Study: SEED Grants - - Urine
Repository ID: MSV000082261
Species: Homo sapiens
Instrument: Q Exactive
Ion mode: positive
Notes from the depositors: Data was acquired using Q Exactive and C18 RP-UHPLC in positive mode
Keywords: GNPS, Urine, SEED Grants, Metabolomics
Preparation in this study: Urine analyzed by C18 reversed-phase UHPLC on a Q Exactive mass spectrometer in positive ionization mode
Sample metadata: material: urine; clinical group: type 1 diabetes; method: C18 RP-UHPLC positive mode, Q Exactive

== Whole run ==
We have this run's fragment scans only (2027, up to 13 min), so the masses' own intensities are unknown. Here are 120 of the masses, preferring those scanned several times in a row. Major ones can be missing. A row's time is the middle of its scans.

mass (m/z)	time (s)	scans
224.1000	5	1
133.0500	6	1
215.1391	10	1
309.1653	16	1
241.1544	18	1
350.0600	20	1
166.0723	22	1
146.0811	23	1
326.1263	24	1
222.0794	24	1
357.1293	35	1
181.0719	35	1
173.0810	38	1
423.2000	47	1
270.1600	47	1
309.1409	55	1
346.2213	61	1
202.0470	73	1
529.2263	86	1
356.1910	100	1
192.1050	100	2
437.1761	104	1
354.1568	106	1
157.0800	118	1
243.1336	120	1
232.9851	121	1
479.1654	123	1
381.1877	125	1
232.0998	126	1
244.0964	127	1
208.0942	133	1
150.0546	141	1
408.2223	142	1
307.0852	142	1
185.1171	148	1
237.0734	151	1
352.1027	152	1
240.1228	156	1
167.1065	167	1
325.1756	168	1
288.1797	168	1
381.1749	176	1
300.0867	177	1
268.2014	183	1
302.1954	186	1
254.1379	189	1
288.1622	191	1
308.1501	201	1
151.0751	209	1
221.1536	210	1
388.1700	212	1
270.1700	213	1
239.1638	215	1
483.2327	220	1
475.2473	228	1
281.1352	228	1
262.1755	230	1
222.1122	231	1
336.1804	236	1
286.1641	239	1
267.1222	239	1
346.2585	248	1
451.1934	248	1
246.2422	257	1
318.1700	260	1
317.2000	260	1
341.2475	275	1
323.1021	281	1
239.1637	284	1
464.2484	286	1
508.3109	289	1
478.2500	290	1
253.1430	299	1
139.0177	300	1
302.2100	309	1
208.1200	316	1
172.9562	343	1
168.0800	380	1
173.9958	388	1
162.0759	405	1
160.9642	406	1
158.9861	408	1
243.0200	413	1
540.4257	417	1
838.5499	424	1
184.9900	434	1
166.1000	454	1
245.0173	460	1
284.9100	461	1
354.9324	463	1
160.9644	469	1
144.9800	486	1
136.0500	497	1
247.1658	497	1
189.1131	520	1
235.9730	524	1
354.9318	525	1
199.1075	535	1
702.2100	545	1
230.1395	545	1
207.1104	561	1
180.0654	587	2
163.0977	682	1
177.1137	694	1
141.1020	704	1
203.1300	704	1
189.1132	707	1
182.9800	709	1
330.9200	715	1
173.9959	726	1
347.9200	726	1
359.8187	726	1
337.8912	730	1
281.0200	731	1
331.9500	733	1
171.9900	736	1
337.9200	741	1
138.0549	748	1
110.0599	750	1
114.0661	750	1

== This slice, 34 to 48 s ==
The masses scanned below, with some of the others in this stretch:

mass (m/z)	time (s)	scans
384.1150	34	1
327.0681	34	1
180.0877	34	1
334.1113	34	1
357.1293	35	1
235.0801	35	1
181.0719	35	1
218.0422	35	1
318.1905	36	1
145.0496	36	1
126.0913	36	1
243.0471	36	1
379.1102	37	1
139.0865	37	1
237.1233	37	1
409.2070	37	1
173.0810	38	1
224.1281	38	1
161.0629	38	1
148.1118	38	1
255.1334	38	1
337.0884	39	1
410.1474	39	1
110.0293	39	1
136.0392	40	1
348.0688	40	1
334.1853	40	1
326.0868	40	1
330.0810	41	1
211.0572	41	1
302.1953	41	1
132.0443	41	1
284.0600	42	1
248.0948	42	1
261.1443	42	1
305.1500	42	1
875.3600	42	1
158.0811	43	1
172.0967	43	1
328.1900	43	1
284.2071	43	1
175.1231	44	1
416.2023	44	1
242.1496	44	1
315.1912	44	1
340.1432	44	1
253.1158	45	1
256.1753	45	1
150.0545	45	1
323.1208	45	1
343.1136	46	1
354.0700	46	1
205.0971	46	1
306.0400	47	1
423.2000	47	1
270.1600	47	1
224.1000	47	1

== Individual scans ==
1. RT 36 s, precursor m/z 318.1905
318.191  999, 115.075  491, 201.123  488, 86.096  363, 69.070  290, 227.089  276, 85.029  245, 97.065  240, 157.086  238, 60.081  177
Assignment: CAR 8:1;O2, C15H27NO6, [M+H]+; acylcarnitine by its class-specific fragments. The places of the oxygens and of any double bond are not determined.
Assigned peaks:
60.081 C3H10N+
69.070 C5H9+
85.029 C4H5O2+
86.096 C5H12N+
97.065 C6H9O+
115.075 C6H11O2+
157.086 C8H13O3+ (C7H15NO3 lost)
318.191 C15H28NO6+ (precursor)

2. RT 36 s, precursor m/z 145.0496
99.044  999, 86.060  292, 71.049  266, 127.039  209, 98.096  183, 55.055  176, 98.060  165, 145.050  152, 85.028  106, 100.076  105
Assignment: Ion formula C6H9O4+; adduct and structure open. (p = 1.00).
Assigned peaks:
55.055 C4H7+ (C2H2O4 lost)
71.049 C4H7O+ (C2H2O3 lost)
85.028 C4H5O2+ (C2H4O2 lost)
99.044 C5H7O2+ (CH2O2 lost)
127.039 C6H7O3+ (H2O lost)
145.050 C6H9O4+ (precursor)

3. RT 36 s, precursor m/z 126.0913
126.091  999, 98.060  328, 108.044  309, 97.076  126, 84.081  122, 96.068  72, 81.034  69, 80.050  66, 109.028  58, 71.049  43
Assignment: Ion formula C7H12NO+; adduct and structure open. May be an in-source fragment. (p = 0.99).
Assigned peaks:
71.049 C4H7O+ (C3H5N lost)
80.050 C5H6N+ (C2H6O lost)
81.034 C5H5O+ (C2H7N lost)
84.081 C5H10N+ (C2H2O lost)
98.060 C5H8NO+ (C2H4 lost)
126.091 C7H12NO+ (precursor)

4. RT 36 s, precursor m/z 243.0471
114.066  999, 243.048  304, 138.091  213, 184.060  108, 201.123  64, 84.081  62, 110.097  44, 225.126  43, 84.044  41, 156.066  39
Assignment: No formula scored well. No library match.

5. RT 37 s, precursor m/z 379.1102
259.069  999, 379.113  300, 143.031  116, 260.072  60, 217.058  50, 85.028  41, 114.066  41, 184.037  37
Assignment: C15H20N2NaO8+; most likely C15H20N2O8 as [M+Na]+. No structure assigned. (p = 0.99).
Assigned peaks:
85.028 C4H5O2+
143.031 C4H8NaO4+
217.058 C9H10N2NaO3+ (C6H10O5 lost)
259.069 C11H12N2NaO4+ (C4H8O4 lost)
379.113 C15H20N2NaO8+ (precursor)

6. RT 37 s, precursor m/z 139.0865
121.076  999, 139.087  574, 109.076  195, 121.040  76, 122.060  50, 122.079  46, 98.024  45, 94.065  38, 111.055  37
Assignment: C7H11N2O+; most likely C7H10N2O as [M+H]+. No structure assigned. (p = 0.80).
Assigned peaks:
109.076 C6H9N2+ (CH2O lost)
121.076 C7H9N2+ (H2O lost)
122.060 C7H8NO+ (NH3 lost)
139.087 C7H11N2O+ (precursor)

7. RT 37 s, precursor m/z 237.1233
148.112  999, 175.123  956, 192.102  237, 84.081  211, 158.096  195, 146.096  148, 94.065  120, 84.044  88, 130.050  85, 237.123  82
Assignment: Ion formula C12H17N2O3+; adduct and structure open. (p = 1.00).
Structure candidates for C12H18N2O4 [M+H-H2O]+, most likely first:
pyrraline, NC(CCCCn1c(C=O)ccc1CO)C(=O)O 0.25
not listed 0.75
Assigned peaks:
84.044 C4H6NO+ (C8H11NO2 lost)
84.081 C5H10N+ (C7H7NO3 lost)
94.065 C6H8N+ (C6H9NO3 lost)
130.050 C5H8NO3+ (C7H9N lost)
146.096 C10H12N+ (C2H5NO3 lost)
148.112 C10H14N+ (C2H3NO3 lost)
158.096 C11H12N+ (CH5NO3 lost)
175.123 C11H15N2+ (CH2O3 lost)
192.102 C11H14NO2+ (CH3NO lost)
237.123 C12H17N2O3+ (precursor)

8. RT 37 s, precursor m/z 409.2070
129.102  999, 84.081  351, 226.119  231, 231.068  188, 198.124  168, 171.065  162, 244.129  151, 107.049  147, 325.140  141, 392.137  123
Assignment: [M+H]+ of C19H28N4O6; a weak lead is Asp-Lys-Phe, NCCCCC(NC(=O)C(N)CC(=O)O)C(=O)NC(Cc1ccccc1)C(=O)O or something close to it. (p = 0.57). Likely class: Polypeptides.
Assigned peaks:
84.081 C5H10N+
107.049 C7H7O+
129.102 C6H13N2O+
171.065 C8H11O4+
198.124 C9H16N3O2+
226.119 C10H16N3O3+ (C9H13NO3 lost)
231.068 C16H9NO+•
244.129 C10H18N3O4+ (C9H11NO2 lost)
325.140 C15H21N2O6+ (C4H8N2 lost)

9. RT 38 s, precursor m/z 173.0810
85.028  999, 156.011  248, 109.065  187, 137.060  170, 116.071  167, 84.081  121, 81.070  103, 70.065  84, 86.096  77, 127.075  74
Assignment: Neutral losses: 2 H2O to 137.060, CH2O2 + H2O to 109.065. Small ions: 127.075 C7H11O2+, 116.071 C5H10NO2+, 109.065 C7H9O+, 85.028 C4H5O2+, 81.070 C6H9+, 70.065 C4H8N+. No formula scored well. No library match.

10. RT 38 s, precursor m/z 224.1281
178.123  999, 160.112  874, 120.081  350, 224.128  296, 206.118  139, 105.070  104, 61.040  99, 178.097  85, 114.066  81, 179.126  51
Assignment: Ion formula C12H18NO3+; adduct and structure open. (p = 1.00). Likely class: Carboxylic acids and derivatives.
Assigned peaks:
105.070 C8H9+ (C4H9NO3 lost)
120.081 C8H10N+ (C4H8O3 lost)
160.112 C11H14N+ (CH2O2 + H2O lost)
178.123 C11H16NO+ (CH2O2 lost)
206.118 C12H16NO2+ (H2O lost)
224.128 C12H18NO3+ (precursor)

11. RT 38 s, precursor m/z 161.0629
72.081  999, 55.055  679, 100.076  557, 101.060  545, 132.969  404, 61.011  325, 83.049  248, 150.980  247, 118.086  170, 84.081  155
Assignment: Small ions: 101.060 C5H9O2+, 100.076 C5H10NO+, 84.081 C5H10N+, 83.049 C5H7O+, 55.055 C4H7+. No formula scored well. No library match.

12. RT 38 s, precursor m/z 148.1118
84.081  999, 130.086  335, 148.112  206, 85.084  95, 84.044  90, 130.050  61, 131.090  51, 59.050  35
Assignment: Tentative composition C10H14N+. May be an in-source fragment. (p = 0.58).
Assigned peaks:
84.081 C5H10N+ (C5H4 lost)
148.112 C10H14N+ (precursor)

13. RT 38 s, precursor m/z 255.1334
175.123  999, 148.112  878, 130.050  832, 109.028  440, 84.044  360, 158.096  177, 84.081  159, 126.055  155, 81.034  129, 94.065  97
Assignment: C12H19N2O4+; most likely C12H18N2O4 as [M+H]+. No structure assigned. (p = 0.96). Likely class: Carboxylic acids and derivatives.
Structure candidates for C12H18N2O4 [M+H]+, most likely first:
pyrraline, NC(CCCCn1c(C=O)ccc1CO)C(=O)O 0.21
CCC=CC=CC(=O)NC(CCC(N)=O)C(=O)O (in silico) 0.03
not listed 0.76
Assigned peaks:
81.034 C5H5O+ (C7H14N2O3 lost)
84.044 C4H6NO+ (C8H13NO3 lost)
84.081 C5H10N+ (C7H9NO4 lost)
94.065 C6H8N+ (C6H11NO4 lost)
109.028 C6H5O2+ (C6H14N2O2 lost)
126.055 C6H8NO2+ (C6H11NO2 lost)
130.050 C5H8NO3+ (C7H11NO lost)
148.112 C10H14N+ (C2H5NO4 lost)
158.096 C11H12N+
175.123 C11H15N2+ (CH4O4 lost)

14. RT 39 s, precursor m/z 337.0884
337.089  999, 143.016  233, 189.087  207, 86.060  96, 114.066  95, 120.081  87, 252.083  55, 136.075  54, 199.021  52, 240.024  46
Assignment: Small ions: 136.075 C8H10NO+, 120.081 C8H10N+, 114.066 C4H8N3O+, 86.060 C4H8NO+. No formula scored well. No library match.

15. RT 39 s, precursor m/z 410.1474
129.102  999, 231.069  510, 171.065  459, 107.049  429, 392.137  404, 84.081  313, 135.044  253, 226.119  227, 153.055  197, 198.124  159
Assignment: Neutral losses: H2O to 392.137. Small ions: 153.055 C8H9O3+, 129.102 C6H13N2O+, 107.049 C7H7O+, 84.081 C5H10N+. Tentative formulas, best first: C19H25ClN3O5+ 0.14. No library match.

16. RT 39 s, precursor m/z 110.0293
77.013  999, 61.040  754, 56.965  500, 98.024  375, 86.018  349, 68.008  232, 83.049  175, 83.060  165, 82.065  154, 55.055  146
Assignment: No formula scored well. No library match.

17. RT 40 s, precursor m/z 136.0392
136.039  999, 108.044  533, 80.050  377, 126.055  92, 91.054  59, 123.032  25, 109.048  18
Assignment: Ion formula C7H6NO2+; adduct and structure open. (p = 1.00). Likely class: Benzene and substituted derivatives.
Assigned peaks:
80.050 C5H6N+ (C2O2 lost)
108.044 C6H6NO+ (CO lost)
136.039 C7H6NO2+ (precursor)

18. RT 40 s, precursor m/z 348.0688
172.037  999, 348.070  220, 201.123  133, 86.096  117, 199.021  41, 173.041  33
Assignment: C14H15NNaO8+; most likely C14H15NO8 as [M+Na]+. No structure assigned. (p = 0.86). Likely class: Organooxygen compounds.
Structure candidates for C14H15NO8 [M+Na]+, most likely first:
Dihyroxy-1H-indole glucuronide I, O=C(O)C1OC(Oc2cc3[nH]ccc3cc2O)C(O)C(O)C1O 0.08
O=C1Nc2ccccc2C1OC1OC(C(=O)O)C(O)C(O)C1O (in silico) 0.05
not listed 0.87
Assigned peaks:
172.037 C8H7NNaO2+ (C6H8O6 lost)
199.021 C6H8NaO6+ (C8H7NO2 lost)
348.070 C14H15NNaO8+ (precursor)

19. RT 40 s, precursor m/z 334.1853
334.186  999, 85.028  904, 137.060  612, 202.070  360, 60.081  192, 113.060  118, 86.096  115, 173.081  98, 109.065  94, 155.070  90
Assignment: Likely the lipid CAR 8:1;O3 (C15H27NO7, [M+H]+). (p = 0.77).
Assigned peaks:
60.081 C3H10N+
85.028 C4H5O2+
86.096 C5H12N+
109.065 C7H9O+
113.060 C6H9O2+
137.060 C8H9O2+
155.070 C8H11O3+ (C7H17NO4 lost)
173.081 C8H13O4+ (C7H15NO3 lost)
334.186 C15H28NO7+ (precursor)

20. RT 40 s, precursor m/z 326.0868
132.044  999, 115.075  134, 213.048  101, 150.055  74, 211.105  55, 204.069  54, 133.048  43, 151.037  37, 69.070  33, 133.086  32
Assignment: Comes out with scan 18, and the two masses fit one molecule, C14H15NO8, as [M+Na]+ there and [M+H]+ here. The ion is then C14H16NO8+.
Structure candidates for C14H15NO8 [M+H]+, most likely first:
O=C1Nc2ccccc2C1OC1OC(C(=O)O)C(O)C(O)C1O (in silico) 0.08
Dihyroxy-1H-indole glucuronide I, O=C(O)C1OC(Oc2cc3[nH]ccc3cc2O)C(O)C(O)C1O 0.03
not listed 0.89
Assigned peaks:
115.075 C6H11O2+
132.044 C8H6NO+ (C6H10O7 lost)
150.055 C8H8NO2+ (C6H8O6 lost)

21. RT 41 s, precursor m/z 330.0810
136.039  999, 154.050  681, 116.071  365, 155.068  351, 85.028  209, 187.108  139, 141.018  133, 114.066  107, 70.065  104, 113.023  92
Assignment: C13H16NO9+; most likely C13H15NO9 as [M+H]+. No structure assigned. (p = 0.96). Likely class: Organooxygen compounds.
Assigned peaks:
70.065 C4H8N+
85.028 C4H5O2+
113.023 C5H5O3+
116.071 C5H10NO2+
136.039 C7H6NO2+ (C6H10O7 lost)
141.018 C6H5O4+ (C7H11NO5 lost)
154.050 C7H8NO3+ (C6H8O6 lost)

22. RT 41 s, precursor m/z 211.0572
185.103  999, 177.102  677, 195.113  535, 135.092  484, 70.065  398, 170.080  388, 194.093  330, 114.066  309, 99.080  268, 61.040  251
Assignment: Small ions: 114.066 C4H8N3O+, 99.080 C6H11O+. No formula scored well. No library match.

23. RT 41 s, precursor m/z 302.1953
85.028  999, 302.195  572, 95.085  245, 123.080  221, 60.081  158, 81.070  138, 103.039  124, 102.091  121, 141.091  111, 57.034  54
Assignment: acylcarnitine; CAR 8:1;O; C15H27NO5; [M+H]+.
Assigned peaks:
57.034 C3H5O+
60.081 C3H10N+
81.070 C6H9+
85.028 C4H5O2+
95.085 C7H11+
102.091 C5H12NO+
103.039 C4H7O3+ (C11H21NO2 lost)
123.080 C8H11O+ (C7H17NO4 lost)
141.091 C8H13O2+ (C7H15NO3 lost)
302.195 C15H28NO5+ (precursor)

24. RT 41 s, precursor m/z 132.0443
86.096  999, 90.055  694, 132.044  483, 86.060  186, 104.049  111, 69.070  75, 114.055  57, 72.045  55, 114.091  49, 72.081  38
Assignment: Ion formula C8H6NO+; adduct and structure open. Another ion of the same compound would help confirm this. Much of the strong signal is not assigned to this ion.

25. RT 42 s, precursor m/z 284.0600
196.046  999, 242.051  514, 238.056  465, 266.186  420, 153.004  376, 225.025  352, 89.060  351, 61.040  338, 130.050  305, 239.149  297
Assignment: C9H18NO5S2+; most likely C9H17NO5S2 as [M+H]+. No structure assigned. (p = 0.91). Likely class: Carboxylic acids and derivatives.
Structure candidates for C9H17NO5S2 [M+H]+, most likely first:
CC(=O)NC(CSCCCS(C)(=O)=O)C(=O)O (in silico) 0.13
2-acetamido-3-(2-ethylsulfonylethylsulfanyl)propanoic acid, CCS(=O)(=O)CCSCC(NC(C)=O)C(=O)O 0.06
not listed 0.81
Assigned peaks:
89.060 C4H9O2+ (C5H9NO3S2 lost)
130.050 C5H8NO3+ (C4H10O2S2 lost)
153.004 C4H9O2S2+ (C5H9NO3 lost)
196.046 C6H14NO2S2+ (C3H4O3 lost)
225.025 C7H13O4S2+ (C2H5NO lost)
238.056 C8H16NO3S2+ (CH2O2 lost)
242.051 C7H16NO4S2+ (C2H2O lost)

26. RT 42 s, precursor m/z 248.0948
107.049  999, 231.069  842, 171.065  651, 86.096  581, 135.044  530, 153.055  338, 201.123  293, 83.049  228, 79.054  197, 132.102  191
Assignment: Ion formula C10H18NO4S+; adduct and structure open. (p = 0.97).
Assigned peaks:
79.054 C6H7+ (C4H11NO4S lost)
83.049 C5H7O+ (C5H11NO3S lost)
107.049 C7H7O+
135.044 C8H7O2+
153.055 C8H9O3+
171.065 C8H11O4+ (C2H7NS lost)
231.069 C10H15O4S+ (NH3 lost)

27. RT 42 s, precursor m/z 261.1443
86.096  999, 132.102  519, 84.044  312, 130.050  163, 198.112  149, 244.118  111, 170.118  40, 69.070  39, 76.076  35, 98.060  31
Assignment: Level 2: gamma-Glutamylleucine | C11H20N2O5 | [M+H]+ | CC(C)CC(N=C(O)CCC(N)C(=O)O)C(=O)O No standard was run, so an isomer is possible. Compound class: Carboxylic acids and derivatives.
Assigned peaks:
84.044 C4H6NO+ (C7H15NO4 lost)
86.096 C5H12N+ (C6H9NO5 lost)
130.050 C5H8NO3+ (C6H13NO2 lost)
132.102 C6H14NO2+ (C5H7NO3 lost)
170.118 C9H16NO2+ (C2H5NO3 lost)
198.112 C10H16NO3+ (CH5NO2 lost)
244.118 C11H18NO5+ (NH3 lost)

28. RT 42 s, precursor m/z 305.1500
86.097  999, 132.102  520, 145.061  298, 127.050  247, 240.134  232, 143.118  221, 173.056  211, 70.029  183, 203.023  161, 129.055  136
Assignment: Small ions: 173.056 C6H9N2O4+, 145.061 C5H9N2O3+, 143.118 C7H15N2O+, 132.102 C6H14NO2+, 129.055 C6H9O3+, 127.050 C5H7N2O2+, 86.097 C5H12N+, 70.029 C3H4NO+. Tentative formulas, best first: C16H21N2O4+ 0.10. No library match.

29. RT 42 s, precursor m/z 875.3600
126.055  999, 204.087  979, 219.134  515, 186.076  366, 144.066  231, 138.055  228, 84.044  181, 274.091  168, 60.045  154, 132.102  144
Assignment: Tentative composition C34H59N4O22+. (p = 0.68).
Assigned peaks:
60.045 C2H6NO+
84.044 C4H6NO+
126.055 C6H8NO2+
132.102 C6H14NO2+
138.055 C7H8NO2+
144.066 C6H10NO3+
186.076 C8H12NO4+
204.087 C8H14NO5+
219.134 C9H19N2O4+
274.091 C11H16NO7+

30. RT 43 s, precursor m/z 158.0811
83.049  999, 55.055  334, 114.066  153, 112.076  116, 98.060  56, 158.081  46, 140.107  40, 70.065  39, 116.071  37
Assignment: C7H12NO3+; most likely C7H11NO3 as [M+H]+. No structure assigned. (p = 0.92).
Structure candidates for C7H11NO3 [M+H]+, most likely first:
Tiglylglycine, CC=C(C)C(=O)NCC(=O)O 0.18
CC(C)=CC(=O)NCC(=O)O 0.07
not listed 0.75
Assigned peaks:
55.055 C4H7+ (C3H5NO3 lost)
83.049 C5H7O+ (C2H5NO2 lost)
98.060 C5H8NO+ (C2H4O2 lost)
112.076 C6H10NO+ (CH2O2 lost)
158.081 C7H12NO3+ (precursor)

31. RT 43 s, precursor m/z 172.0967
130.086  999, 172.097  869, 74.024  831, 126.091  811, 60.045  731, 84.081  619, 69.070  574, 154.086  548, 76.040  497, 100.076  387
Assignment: Ion formula C8H14NO3+; adduct and structure open. (p = 1.00).
Assigned peaks:
60.045 C2H6NO+ (C6H8O2 lost)
69.070 C5H9+ (C3H5NO3 lost)
74.024 C2H4NO2+ (C6H10O lost)
76.040 C2H6NO2+ (C6H8O lost)
84.081 C5H10N+ (C3H4O3 lost)
100.076 C5H10NO+ (C3H4O2 lost)
126.091 C7H12NO+ (CH2O2 lost)
130.086 C6H12NO2+ (C2H2O lost)
154.086 C8H12NO2+ (H2O lost)
172.097 C8H14NO3+ (precursor)

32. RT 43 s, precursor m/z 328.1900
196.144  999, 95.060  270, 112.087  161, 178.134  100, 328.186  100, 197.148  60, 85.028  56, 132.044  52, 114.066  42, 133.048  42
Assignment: Small ions: 112.087 C5H10N3+, 95.060 C5H7N2+, 85.028 C4H5O2+. No formula scored well. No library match.

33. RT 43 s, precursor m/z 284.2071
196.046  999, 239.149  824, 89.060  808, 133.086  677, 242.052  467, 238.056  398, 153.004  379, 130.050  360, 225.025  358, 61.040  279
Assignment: Ion formula C12H30NO6+; adduct and structure open. This scan alone may not settle the call.

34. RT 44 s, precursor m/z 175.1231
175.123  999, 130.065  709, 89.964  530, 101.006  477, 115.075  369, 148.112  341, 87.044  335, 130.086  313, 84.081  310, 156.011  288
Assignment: Ion formula C11H15N2+; adduct and structure open. This scan alone may not settle the call. Much of the strong signal is not assigned to this ion.

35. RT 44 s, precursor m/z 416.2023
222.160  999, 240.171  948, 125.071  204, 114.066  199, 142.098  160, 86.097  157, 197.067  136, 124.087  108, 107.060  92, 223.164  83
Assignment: C18H30N3O8+; most likely C18H29N3O8 as [M+H]+. No structure assigned. (p = 0.76).
Structure candidates for C18H29N3O8 [M+H]+, most likely first:
CCCCCC(=O)NC(COC1OC(C(=O)O)C(O)C(O)C1O)Cc1cnc[nH]1 (in silico) 0.12
not listed 0.88
Assigned peaks:
86.097 C5H12N+
107.060 C6H7N2+
114.066 C4H8N3O+
124.087 C6H10N3+
125.071 C6H9N2O+
142.098 C6H12N3O+
197.067 C9H11NO4+•
222.160 C12H20N3O+ (C6H10O7 lost)
240.171 C12H22N3O2+ (C6H8O6 lost)

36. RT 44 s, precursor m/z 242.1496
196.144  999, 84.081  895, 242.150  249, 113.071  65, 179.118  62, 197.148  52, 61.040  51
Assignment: C11H20N3O3+; most likely C11H19N3O3 as [M+H]+. No structure assigned. (p = 0.86). Likely class: Carboxylic acids and derivatives.
Structure candidates for C11H19N3O3 [M+H]+, most likely first:
N6-[(2R)-3,4-Dihydro-2H-pyrrol-2-ylcarbonyl]-lysine, NC(CCCCNC(=O)C1CCC=N1)C(=O)O 0.33
2-amino-6-[[(2S)-2-aminopent-4-ynoyl]amino]hexanoic acid, C#CCC(N)C(=O)NCCCCC(N)C(=O)O 0.05
not listed 0.62
Assigned peaks:
84.081 C5H10N+ (C6H10N2O3 lost)
113.071 C5H9N2O+ (C6H11NO2 lost)
179.118 C10H15N2O+ (CH5NO2 lost)
196.144 C10H18N3O+ (CH2O2 lost)
242.150 C11H20N3O3+ (precursor)

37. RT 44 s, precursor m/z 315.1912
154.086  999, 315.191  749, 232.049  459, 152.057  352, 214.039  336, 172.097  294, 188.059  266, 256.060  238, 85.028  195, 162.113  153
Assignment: Small ions: 172.097 C8H14NO3+, 162.113 C7H16NO3+, 154.086 C8H12NO2+, 85.028 C4H5O2+. No formula scored well. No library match.

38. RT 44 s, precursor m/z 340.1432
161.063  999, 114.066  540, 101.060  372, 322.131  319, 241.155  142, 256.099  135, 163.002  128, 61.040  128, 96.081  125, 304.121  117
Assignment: Neutral losses: 2 H2O to 304.121. Small ions: 114.066 C4H8N3O+, 101.060 C5H9O2+, 96.081 C6H10N+. Tentative formulas, best first: C14H22N5O3S+ 0.26. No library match.

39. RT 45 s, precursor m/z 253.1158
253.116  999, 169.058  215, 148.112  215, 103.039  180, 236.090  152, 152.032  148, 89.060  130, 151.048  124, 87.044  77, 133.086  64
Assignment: [M+Na]+ of C10H18N2O4; probably valerylglutamine, CCCCC(=O)NC(CCC(N)=O)C(=O)O or a near isomer. (p = 0.79). Likely class: Carboxylic acids and derivatives.
Structure candidates for C10H18N2O4 [M+Na]+, most likely first:
valerylglutamine, CCCCC(=O)NC(CCC(N)=O)C(=O)O 0.26
isovalerylglutamine, CC(C)CC(=O)NC(CCC(N)=O)C(=O)O 0.11
not listed 0.63
Assigned peaks:
87.044 C4H7O2+ (C6H11N2NaO2 lost)
89.060 C4H9O2+ (C6H9N2NaO2 lost)
103.039 C4H7O3+ (C6H11N2NaO lost)
133.086 C6H13O3+ (C4H5N2NaO lost)
151.048 C5H8N2NaO2+ (C5H10O2 lost)
152.032 C5H7NNaO3+ (C5H11NO lost)
169.058 C5H10N2NaO3+ (C5H8O lost)
236.090 C10H15NNaO4+ (NH3 lost)
253.116 C10H18N2NaO4+ (precursor)

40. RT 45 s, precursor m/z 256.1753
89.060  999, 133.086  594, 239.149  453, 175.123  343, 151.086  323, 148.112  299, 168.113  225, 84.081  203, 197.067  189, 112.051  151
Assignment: Ion formula C10H26NO6+; adduct and structure open. (p = 1.00). Likely class: Organooxygen compounds.
Assigned peaks:
89.060 C4H9O2+
133.086 C6H13O3+
239.149 C10H23O6+ (NH3 lost)

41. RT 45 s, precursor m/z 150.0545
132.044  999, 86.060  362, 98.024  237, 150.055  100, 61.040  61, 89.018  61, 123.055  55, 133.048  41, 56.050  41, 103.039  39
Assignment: C8H8NO2+; most likely C8H7NO2 as [M+H]+. No structure assigned. (p = 0.95).
Structure candidates for C8H7NO2 [M+H]+, most likely first:
3H-indole-2,3-diol, OC1=Nc2ccccc2C1O 0.22
not listed 0.78
Assigned peaks:
98.024 C4H4NO2+ (C4H4 lost)
132.044 C8H6NO+ (H2O lost)
150.055 C8H8NO2+ (precursor)

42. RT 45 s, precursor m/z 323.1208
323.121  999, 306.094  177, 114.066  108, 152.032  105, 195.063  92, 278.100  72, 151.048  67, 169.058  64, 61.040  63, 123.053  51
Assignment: C13H20N2NaO6+; most likely C13H20N2O6 as [M+Na]+. No structure assigned. (p = 0.92). Likely class: Carboxylic acids and derivatives.
Assigned peaks:
123.053 C4H8N2NaO+
151.048 C5H8N2NaO2+ (C8H12O4 lost)
152.032 C5H7NNaO3+ (C8H13NO3 lost)
169.058 C5H10N2NaO3+ (C8H10O3 lost)
195.063 C8H12NaO4+ (C5H8N2O2 lost)
278.100 C12H17NNaO5+ (CH3NO lost)
306.094 C13H17NNaO6+ (NH3 lost)
323.121 C13H20N2NaO6+ (precursor)

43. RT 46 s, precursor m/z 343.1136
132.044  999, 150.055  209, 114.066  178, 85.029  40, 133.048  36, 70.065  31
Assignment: C14H19N2O8+; most likely C14H15NO8 as [M+NH4]+. No structure assigned. (p = 0.84). Likely class: Organooxygen compounds.
Structure candidates for C14H15NO8 [M+NH4]+, most likely first:
O=C1Nc2ccccc2C1OC1OC(C(=O)O)C(O)C(O)C1O (in silico) 0.15
not listed 0.85
Assigned peaks:
85.029 C4H5O2+
132.044 C8H6NO+
150.055 C8H8NO2+ (C6H11NO6 lost)

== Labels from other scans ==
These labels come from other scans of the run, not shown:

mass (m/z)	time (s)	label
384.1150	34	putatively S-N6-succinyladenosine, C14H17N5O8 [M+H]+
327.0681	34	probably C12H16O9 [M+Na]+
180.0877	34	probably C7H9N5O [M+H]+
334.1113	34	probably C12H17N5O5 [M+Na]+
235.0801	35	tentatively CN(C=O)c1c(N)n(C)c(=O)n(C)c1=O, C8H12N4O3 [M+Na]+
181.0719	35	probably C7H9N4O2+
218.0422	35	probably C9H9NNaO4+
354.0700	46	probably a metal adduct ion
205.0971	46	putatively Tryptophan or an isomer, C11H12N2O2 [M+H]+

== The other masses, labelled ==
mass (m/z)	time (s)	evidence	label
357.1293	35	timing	probably [M+H]+ of the molecule that gives 379.1102 (C15H20N2O8)
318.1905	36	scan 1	CAR 8:1;O2, C15H27NO6 [M+H]+
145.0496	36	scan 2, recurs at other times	C6H9O4+ (perhaps background, or a peak's tail)
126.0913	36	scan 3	C7H12NO+
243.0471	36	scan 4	unlabelled
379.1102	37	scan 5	probably C15H20N2O8 [M+Na]+
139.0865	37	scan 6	probably C7H10N2O [M+H]+
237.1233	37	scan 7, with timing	probably [M+H-H2O]+ of the molecule that gives 255.1334 (C12H18N2O4)
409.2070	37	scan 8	tentatively Asp-Lys-Phe or an isomer, C19H28N4O6 [M+H]+
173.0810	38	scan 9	unlabelled
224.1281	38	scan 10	C12H18NO3+
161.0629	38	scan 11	unlabelled
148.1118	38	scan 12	tentatively C10H14N+
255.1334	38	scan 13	probably C12H18N2O4 [M+H]+
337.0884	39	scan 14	unlabelled
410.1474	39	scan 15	unlabelled
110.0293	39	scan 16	unlabelled
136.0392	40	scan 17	C7H6NO2+
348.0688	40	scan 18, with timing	probably [M+Na]+ of the molecule that gives 326.0868 (C14H15NO8)
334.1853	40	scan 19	likely CAR 8:1;O3, C15H27NO7 [M+H]+
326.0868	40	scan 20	probably C14H15NO8 [M+H]+
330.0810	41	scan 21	probably C13H15NO9 [M+H]+
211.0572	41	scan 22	unlabelled
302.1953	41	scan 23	CAR 8:1;O, C15H27NO5 [M+H]+
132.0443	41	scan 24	probably C8H6NO+ (the spectrum may be mixed)
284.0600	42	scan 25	probably C9H17NO5S2 [M+H]+
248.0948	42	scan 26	C10H18NO4S+
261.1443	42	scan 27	putatively gamma-Glutamylleucine or an isomer, C11H20N2O5 [M+H]+
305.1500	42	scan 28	unlabelled
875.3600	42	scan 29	tentatively C34H59N4O22+
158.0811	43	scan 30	probably C7H11NO3 [M+H]+
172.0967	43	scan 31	C8H14NO3+
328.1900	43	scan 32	unlabelled
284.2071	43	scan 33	probably C12H30NO6+
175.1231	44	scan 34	probably C11H15N2+ (the spectrum may be mixed)
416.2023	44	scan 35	probably C18H29N3O8 [M+H]+
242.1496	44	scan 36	probably C11H19N3O3 [M+H]+
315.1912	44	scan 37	unlabelled
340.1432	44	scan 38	unlabelled
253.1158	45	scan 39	likely valerylglutamine or an isomer, C10H18N2O4 [M+Na]+
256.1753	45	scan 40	C10H26NO6+
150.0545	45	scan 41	probably C8H7NO2 [M+H]+
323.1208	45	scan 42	probably C13H20N2O6 [M+Na]+
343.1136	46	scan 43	probably C14H15NO8 [M+NH4]+
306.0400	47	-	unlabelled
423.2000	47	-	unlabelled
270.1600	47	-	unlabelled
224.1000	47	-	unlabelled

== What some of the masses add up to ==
- At 37 s, 2 masses probably come from one molecule, C15H20N2O8: 379.1102 [M+Na]+ and 357.1293 [M+H]+.
- At 38 s, 2 masses probably come from one molecule, C12H18N2O4: 255.1334 [M+H]+ and 237.1233 [M+H-H2O]+.
- At 40 s, 2 masses probably come from one molecule, C14H15NO8: 326.0868 [M+H]+ and 348.0688 [M+Na]+.